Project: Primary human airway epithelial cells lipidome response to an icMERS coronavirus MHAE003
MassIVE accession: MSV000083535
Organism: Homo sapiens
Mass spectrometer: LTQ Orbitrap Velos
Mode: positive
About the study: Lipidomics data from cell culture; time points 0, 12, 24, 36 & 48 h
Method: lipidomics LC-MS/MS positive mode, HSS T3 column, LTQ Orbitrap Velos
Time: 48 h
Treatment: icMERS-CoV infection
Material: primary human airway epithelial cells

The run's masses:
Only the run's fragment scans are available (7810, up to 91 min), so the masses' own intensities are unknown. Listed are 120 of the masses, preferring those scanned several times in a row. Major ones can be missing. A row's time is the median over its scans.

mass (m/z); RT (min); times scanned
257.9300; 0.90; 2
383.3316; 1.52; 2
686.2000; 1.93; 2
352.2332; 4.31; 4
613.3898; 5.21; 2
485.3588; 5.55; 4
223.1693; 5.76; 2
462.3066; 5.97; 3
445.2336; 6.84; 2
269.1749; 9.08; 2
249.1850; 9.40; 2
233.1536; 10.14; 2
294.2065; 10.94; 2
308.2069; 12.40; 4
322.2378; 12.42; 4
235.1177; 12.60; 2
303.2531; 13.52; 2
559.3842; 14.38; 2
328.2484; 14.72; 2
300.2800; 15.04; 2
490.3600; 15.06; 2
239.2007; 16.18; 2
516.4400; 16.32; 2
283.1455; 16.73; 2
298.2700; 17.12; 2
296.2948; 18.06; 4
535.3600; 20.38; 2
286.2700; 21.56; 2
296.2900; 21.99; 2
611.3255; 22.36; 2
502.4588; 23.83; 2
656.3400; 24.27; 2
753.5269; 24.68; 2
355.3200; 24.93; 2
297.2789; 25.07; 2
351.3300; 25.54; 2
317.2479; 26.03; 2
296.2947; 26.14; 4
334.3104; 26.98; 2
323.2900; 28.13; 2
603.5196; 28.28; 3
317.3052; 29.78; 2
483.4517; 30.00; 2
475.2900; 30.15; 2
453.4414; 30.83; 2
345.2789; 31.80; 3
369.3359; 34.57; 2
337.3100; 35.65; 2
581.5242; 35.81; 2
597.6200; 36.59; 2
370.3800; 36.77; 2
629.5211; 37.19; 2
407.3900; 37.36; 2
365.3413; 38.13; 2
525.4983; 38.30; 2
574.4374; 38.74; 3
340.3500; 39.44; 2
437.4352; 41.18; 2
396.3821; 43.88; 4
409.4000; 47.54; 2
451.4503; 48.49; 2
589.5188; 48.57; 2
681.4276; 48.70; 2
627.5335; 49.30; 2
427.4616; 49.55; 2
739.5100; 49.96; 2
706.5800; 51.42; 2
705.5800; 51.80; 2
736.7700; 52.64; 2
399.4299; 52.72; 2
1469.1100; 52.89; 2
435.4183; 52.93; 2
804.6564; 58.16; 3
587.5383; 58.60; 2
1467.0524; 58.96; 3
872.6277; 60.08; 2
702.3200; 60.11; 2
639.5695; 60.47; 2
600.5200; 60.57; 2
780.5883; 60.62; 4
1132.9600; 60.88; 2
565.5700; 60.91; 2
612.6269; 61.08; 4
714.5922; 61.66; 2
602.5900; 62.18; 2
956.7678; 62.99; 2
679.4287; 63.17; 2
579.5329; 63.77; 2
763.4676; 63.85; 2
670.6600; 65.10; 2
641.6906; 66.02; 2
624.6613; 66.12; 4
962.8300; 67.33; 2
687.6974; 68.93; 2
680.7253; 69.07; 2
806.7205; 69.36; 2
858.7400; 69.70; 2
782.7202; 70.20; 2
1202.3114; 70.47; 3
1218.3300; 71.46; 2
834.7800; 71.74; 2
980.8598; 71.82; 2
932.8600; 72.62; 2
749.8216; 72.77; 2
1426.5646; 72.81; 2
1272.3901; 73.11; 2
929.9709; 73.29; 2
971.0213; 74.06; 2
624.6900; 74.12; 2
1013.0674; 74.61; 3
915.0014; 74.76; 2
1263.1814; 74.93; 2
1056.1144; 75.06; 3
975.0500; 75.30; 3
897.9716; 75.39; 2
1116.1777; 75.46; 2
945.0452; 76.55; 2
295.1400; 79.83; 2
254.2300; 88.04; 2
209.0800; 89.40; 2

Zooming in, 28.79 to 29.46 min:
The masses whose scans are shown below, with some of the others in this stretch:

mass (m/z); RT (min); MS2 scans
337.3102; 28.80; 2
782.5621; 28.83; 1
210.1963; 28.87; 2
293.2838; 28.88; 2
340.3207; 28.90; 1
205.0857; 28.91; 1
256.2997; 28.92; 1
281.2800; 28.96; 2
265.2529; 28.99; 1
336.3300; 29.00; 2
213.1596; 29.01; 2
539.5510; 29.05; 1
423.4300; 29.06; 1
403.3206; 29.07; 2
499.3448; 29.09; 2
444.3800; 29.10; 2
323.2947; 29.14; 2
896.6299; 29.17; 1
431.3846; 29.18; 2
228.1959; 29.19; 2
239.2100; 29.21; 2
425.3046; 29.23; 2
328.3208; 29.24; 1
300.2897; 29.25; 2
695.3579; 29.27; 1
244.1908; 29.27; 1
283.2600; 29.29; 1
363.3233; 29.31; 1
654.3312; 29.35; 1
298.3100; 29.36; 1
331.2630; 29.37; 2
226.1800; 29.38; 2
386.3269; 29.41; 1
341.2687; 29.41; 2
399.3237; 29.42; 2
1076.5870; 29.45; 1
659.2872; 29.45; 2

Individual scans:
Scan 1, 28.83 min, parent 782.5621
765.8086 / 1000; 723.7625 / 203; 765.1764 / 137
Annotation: Ion formula probably C44H81NO8P+. A better scan would help confirm this. Some main peaks are unassigned, so the spectrum may be mixed.

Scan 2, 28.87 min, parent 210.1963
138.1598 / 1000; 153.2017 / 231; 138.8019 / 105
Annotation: Ion formula C12H24N3+; adduct and structure open. A better scan would help confirm this. Some main peaks are unassigned, so the spectrum may be mixed.

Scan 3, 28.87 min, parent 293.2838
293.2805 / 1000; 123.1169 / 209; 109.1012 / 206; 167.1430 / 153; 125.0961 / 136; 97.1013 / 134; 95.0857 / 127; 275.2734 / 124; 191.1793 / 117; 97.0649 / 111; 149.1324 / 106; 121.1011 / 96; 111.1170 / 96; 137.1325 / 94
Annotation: Mass differences fit H2O to 275.2734. Low-mass fragments fit 149.1324 C11H17+, 137.1325 C10H17+, 123.1169 C9H15+, 121.1011 C9H13+, 111.1170 C8H15+, 109.1012 C8H13+, 97.1013 C7H13+, 95.0857 C7H11+. No formula scored well. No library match.

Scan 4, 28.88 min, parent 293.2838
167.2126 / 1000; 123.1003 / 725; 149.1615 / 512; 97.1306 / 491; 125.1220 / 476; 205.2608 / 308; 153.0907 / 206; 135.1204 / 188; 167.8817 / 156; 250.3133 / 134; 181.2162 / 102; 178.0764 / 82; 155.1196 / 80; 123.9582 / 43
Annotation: Ion formula C20H37O+; adduct and structure open. A better scan would help confirm this. Some main peaks are unassigned, so the spectrum may be mixed.

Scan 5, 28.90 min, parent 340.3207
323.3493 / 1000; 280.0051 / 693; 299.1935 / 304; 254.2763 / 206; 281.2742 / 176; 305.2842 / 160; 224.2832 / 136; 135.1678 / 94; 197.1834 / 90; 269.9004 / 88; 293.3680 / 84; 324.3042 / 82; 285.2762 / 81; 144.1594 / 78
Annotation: Ion formula probably C21H42NO2+. Some main peaks are unassigned, so the spectrum may be mixed.

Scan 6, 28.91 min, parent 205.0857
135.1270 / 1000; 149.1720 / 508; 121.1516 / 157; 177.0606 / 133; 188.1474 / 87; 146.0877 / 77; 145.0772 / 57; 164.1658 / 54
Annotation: Ion formula probably C12H13O3+. A better scan would help confirm this. Some main peaks are unassigned, so the spectrum may be mixed.

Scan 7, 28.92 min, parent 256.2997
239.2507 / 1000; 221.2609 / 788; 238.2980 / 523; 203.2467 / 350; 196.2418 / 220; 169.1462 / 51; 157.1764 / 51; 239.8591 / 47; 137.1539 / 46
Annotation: Ion formula probably C17H38N+. Some main peaks are unassigned, so the spectrum may be mixed.

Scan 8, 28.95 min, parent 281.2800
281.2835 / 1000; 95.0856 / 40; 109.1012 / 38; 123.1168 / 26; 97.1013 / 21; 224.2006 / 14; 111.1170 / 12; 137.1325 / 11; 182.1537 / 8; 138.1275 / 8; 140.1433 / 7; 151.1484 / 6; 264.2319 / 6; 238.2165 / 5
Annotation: No formula scored well. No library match.

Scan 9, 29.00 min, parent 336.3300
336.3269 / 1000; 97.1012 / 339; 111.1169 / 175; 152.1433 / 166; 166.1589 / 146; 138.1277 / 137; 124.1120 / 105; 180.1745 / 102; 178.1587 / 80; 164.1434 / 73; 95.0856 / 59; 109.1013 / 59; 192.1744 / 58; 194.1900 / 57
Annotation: Low-mass fragments fit 124.1120 C8H14N+, 111.1169 C8H15+, 109.1013 C8H13+, 97.1012 C7H13+, 95.0856 C7H11+. No formula scored well. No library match.

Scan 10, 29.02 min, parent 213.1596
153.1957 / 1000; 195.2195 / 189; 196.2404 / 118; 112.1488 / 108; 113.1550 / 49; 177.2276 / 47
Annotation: Ion formula probably C11H21N2O2+. Some main peaks are unassigned, so the spectrum may be mixed.

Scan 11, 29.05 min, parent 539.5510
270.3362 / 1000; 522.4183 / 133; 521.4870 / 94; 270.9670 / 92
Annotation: Ion formula probably C34H71N2O2+. A better scan would help confirm this. Some main peaks are unassigned, so the spectrum may be mixed.

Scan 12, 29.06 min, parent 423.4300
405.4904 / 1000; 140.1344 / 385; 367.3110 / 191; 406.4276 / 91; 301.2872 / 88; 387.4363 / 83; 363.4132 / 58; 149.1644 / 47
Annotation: Ion formula probably C27H55N2O+. A better scan would help confirm this. Some main peaks are unassigned, so the spectrum may be mixed.

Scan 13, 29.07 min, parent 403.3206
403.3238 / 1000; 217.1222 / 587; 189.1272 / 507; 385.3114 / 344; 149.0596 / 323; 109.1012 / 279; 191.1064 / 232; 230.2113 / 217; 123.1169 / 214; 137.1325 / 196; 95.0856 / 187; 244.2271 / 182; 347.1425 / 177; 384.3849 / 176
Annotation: Ion formula probably C26H43O3+.
Peak formulas, by exact mass:
95.0856 = C7H11+
109.1012 = C8H13+
123.1169 = C9H15+
137.1325 = C10H17+
149.0596 = C9H9O2+
189.1272 = C13H17O+
191.1064 = C12H15O2+
217.1222 = C14H17O2+ (C12H26O lost)
385.3114 = C26H41O2+ (H2O lost)
403.3238 = C26H43O3+ (precursor)

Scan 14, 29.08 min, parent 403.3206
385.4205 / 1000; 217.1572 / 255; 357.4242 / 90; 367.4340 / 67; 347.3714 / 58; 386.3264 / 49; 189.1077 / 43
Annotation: Ion formula probably C26H43O3+. A better scan would help confirm this. Some main peaks are unassigned, so the spectrum may be mixed.

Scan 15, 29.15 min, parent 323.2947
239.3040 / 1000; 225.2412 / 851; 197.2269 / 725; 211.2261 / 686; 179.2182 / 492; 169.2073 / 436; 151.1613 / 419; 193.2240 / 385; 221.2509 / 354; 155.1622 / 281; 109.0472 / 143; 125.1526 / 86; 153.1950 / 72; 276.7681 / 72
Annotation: Ion formula C21H39O2+; adduct and structure open. A better scan would help confirm this. Some main peaks are unassigned, so the spectrum may be mixed.

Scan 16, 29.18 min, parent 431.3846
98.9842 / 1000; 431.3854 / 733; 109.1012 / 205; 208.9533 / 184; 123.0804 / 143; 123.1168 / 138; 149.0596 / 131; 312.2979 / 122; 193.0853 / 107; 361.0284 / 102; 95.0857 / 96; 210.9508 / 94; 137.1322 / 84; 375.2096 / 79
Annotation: Low-mass fragments fit 137.1322 C10H17+, 123.1168 C9H15+, 109.1012 C8H13+, 95.0857 C7H11+. No formula scored well. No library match.

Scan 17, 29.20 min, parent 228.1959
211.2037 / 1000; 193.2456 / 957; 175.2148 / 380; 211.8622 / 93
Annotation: Ion formula probably C13H26NO2+. Some main peaks are unassigned, so the spectrum may be mixed.

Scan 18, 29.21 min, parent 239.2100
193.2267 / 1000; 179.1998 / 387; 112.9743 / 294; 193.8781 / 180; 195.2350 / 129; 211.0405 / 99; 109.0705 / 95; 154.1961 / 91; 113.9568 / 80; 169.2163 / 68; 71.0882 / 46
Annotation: Ion formula C14H27N2O+; adduct and structure open. A better scan would help confirm this. Some main peaks are unassigned, so the spectrum may be mixed.

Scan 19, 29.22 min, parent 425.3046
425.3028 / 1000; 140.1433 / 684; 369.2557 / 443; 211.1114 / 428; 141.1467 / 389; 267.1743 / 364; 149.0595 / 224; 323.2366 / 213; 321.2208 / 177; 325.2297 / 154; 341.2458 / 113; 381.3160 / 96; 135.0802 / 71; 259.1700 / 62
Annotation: Ion formula probably C28H41O3+. A better scan would help confirm this.
Peak formulas, by exact mass:
135.0802 = C9H11O+
149.0595 = C9H9O2+
211.1114 = C15H15O+
259.1700 = C17H23O2+ (C11H18O lost)
267.1743 = C19H23O+ (C9H18O2 lost)
321.2208 = C23H29O+ (C5H12O2 lost)
323.2366 = C23H31O+ (C5H10O2 lost)
341.2458 = C23H33O2+ (C5H8O lost)
381.3160 = C27H41O+ (CO2 lost)
425.3028 = C28H41O3+ (precursor)

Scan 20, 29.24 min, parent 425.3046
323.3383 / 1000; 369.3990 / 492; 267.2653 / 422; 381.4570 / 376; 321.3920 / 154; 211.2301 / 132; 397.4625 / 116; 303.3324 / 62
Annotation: Ion formula probably C28H41O3+. A better scan would help confirm this. Some main peaks are unassigned, so the spectrum may be mixed.

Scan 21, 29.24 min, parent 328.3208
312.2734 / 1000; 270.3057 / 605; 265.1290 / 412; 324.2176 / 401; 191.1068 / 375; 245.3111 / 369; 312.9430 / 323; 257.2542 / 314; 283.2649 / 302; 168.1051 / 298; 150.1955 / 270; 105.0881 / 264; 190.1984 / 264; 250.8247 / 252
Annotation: Ion formula C20H42NO2+; adduct and structure open. Some main peaks are unassigned, so the spectrum may be mixed.

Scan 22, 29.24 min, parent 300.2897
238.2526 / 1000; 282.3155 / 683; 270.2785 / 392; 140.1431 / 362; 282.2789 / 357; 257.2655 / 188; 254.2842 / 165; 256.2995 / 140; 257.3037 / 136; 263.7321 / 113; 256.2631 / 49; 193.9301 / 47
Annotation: Ion formula probably C18H38NO2+.
Peak formulas, by exact mass:
140.1431 = C9H18N+ (C9H20O2 lost)
238.2526 = C16H32N+ (C2H6O2 lost)
254.2842 = C17H36N+ (CH2O2 lost)
256.2631 = C16H34NO+ (C2H4O lost)
256.2995 = C17H38N+ (CO2 lost)
270.2785 = C17H36NO+ (CH2O lost)
282.2789 = C18H36NO+ (H2O lost)
Structure candidates for C18H37NO2 [M+H]+, most likely first:
2-[2-hydroxyethyl(tetradec-1-enyl)amino]ethanol, CCCCCCCCCCCCC=CN(CCO)CCO (14%)
other (86%)

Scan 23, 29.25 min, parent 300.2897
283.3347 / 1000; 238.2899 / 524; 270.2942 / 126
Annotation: Ion formula probably C18H38NO2+. Some main peaks are unassigned, so the spectrum may be mixed.

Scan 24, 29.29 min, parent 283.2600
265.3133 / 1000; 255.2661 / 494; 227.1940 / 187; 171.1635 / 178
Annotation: Ion formula probably C18H35O2+. A better scan would help confirm this.

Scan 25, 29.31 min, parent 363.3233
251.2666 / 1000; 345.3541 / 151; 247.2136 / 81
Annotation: Ion formula probably C22H44NaO2+. Another ion of the same compound would help confirm this.

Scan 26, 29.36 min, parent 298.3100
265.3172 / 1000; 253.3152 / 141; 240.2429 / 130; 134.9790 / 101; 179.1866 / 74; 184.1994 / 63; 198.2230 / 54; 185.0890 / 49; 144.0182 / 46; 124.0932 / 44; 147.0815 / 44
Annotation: Ion formula C19H40NO+; adduct and structure open. Some main peaks are unassigned, so the spectrum may be mixed.

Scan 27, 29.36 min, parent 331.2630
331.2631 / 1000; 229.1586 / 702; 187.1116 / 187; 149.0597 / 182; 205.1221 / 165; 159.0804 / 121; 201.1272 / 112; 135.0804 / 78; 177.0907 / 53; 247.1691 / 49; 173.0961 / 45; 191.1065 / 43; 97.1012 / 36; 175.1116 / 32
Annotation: Ion formula C22H35O2+; adduct and structure open.
Peak formulas, by exact mass:
97.1012 = C7H13+
135.0804 = C9H11O+ (C13H24O lost)
149.0597 = C9H9O2+ (C13H26 lost)
159.0804 = C11H11O+ (C11H24O lost)
173.0961 = C12H13O+ (C10H22O lost)
175.1116 = C12H15O+ (C10H20O lost)
177.0907 = C11H13O2+ (C11H22 lost)
187.1116 = C13H15O+ (C9H20O lost)
191.1065 = C12H15O2+ (C10H20 lost)
201.1272 = C14H17O+ (C8H18O lost)
205.1221 = C13H17O2+ (C9H18 lost)
229.1586 = C16H21O+ (C6H14O lost)
247.1691 = C16H23O2+ (C6H12 lost)
331.2631 = C22H35O2+ (precursor)

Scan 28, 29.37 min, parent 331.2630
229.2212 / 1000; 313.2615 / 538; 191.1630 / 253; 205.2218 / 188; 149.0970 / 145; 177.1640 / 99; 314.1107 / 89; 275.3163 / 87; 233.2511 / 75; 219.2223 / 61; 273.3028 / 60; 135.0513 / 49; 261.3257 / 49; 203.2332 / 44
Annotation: Ion formula C22H35O2+; adduct and structure open. A better scan would help confirm this. Some main peaks are unassigned, so the spectrum may be mixed.

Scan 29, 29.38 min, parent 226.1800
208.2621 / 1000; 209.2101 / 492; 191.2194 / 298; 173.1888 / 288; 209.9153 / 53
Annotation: Ion formula C13H24NO2+; adduct and structure open. A better scan would help confirm this. Some main peaks are unassigned, so the spectrum may be mixed.

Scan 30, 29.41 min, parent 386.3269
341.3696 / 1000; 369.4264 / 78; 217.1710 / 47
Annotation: Ion formula probably C22H44NO4+. A better scan would help confirm this. Some main peaks are unassigned, so the spectrum may be mixed.

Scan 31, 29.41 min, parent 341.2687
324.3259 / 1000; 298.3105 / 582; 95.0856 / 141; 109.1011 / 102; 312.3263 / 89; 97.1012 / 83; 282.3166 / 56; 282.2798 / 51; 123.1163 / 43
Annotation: Low-mass fragments fit 109.1011 C8H13+, 97.1012 C7H13+, 95.0856 C7H11+. No formula scored well. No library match.

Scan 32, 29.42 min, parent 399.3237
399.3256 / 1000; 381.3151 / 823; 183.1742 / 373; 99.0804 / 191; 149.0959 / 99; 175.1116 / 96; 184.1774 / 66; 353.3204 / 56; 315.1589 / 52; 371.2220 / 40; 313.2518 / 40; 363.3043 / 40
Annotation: Ion formula probably C27H43O2+.
Peak formulas, by exact mass:
99.0804 = C6H11O+
149.0959 = C10H13O+
175.1116 = C12H15O+
183.1742 = C12H23O+
313.2518 = C22H33O+ (C5H10O lost)
353.3204 = C26H41+ (CH2O2 lost)
363.3043 = C27H39+ (2 H2O lost)
381.3151 = C27H41O+ (H2O lost)
399.3256 = C27H43O2+ (precursor)

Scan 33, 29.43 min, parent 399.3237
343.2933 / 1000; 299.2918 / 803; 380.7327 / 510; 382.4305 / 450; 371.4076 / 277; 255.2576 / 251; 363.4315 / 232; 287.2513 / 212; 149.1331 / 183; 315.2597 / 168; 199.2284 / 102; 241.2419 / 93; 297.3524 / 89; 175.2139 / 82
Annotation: Ion formula probably C27H43O2+. A better scan would help confirm this. Some main peaks are unassigned, so the spectrum may be mixed.

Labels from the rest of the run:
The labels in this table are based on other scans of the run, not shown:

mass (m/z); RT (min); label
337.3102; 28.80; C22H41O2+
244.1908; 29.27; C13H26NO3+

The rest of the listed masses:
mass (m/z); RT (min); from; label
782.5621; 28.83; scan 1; tentatively C44H81NO8P+ (the spectrum may be mixed)
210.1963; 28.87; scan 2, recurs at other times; probably C12H24N3+ (the spectrum may be mixed) (perhaps background, or a peak's tail)
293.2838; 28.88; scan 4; probably C20H37O+ (the spectrum may be mixed)
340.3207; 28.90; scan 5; tentatively C21H42NO2+ (the spectrum may be mixed)
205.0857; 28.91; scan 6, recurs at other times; tentatively C12H13O3+ (the spectrum may be mixed) (perhaps background, or a peak's tail)
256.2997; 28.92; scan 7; tentatively C17H38N+ (the spectrum may be mixed)
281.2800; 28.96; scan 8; not assigned
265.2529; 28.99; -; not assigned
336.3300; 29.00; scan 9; not assigned
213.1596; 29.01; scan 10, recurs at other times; tentatively C11H21N2O2+ (the spectrum may be mixed) (perhaps background, or a peak's tail)
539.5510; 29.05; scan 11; tentatively C34H71N2O2+ (the spectrum may be mixed)
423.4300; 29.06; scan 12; tentatively C27H55N2O+ (the spectrum may be mixed)
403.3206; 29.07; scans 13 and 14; tentatively C26H43O3+
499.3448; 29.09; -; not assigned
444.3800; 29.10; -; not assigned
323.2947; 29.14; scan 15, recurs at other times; probably C21H39O2+ (the spectrum may be mixed) (perhaps background, or a peak's tail)
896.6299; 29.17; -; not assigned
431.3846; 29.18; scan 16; not assigned
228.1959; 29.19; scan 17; tentatively C13H26NO2+ (the spectrum may be mixed)
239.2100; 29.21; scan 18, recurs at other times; probably C14H27N2O+ (the spectrum may be mixed) (perhaps background, or a peak's tail)
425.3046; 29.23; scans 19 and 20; tentatively C28H41O3+
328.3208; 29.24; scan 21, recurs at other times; probably C20H42NO2+ (the spectrum may be mixed) (perhaps background, or a peak's tail)
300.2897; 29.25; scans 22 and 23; tentatively C18H38NO2+
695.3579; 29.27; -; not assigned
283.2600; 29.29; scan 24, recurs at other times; tentatively C18H35O2+ (perhaps background, or a peak's tail)
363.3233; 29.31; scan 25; tentatively C22H44NaO2+
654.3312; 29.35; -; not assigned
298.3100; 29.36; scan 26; probably C19H40NO+ (the spectrum may be mixed)
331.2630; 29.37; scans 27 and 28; C22H35O2+
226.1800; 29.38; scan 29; probably C13H24NO2+ (the spectrum may be mixed)
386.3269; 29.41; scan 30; tentatively C22H44NO4+ (the spectrum may be mixed)
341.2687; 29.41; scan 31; not assigned
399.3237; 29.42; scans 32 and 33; tentatively C27H43O2+
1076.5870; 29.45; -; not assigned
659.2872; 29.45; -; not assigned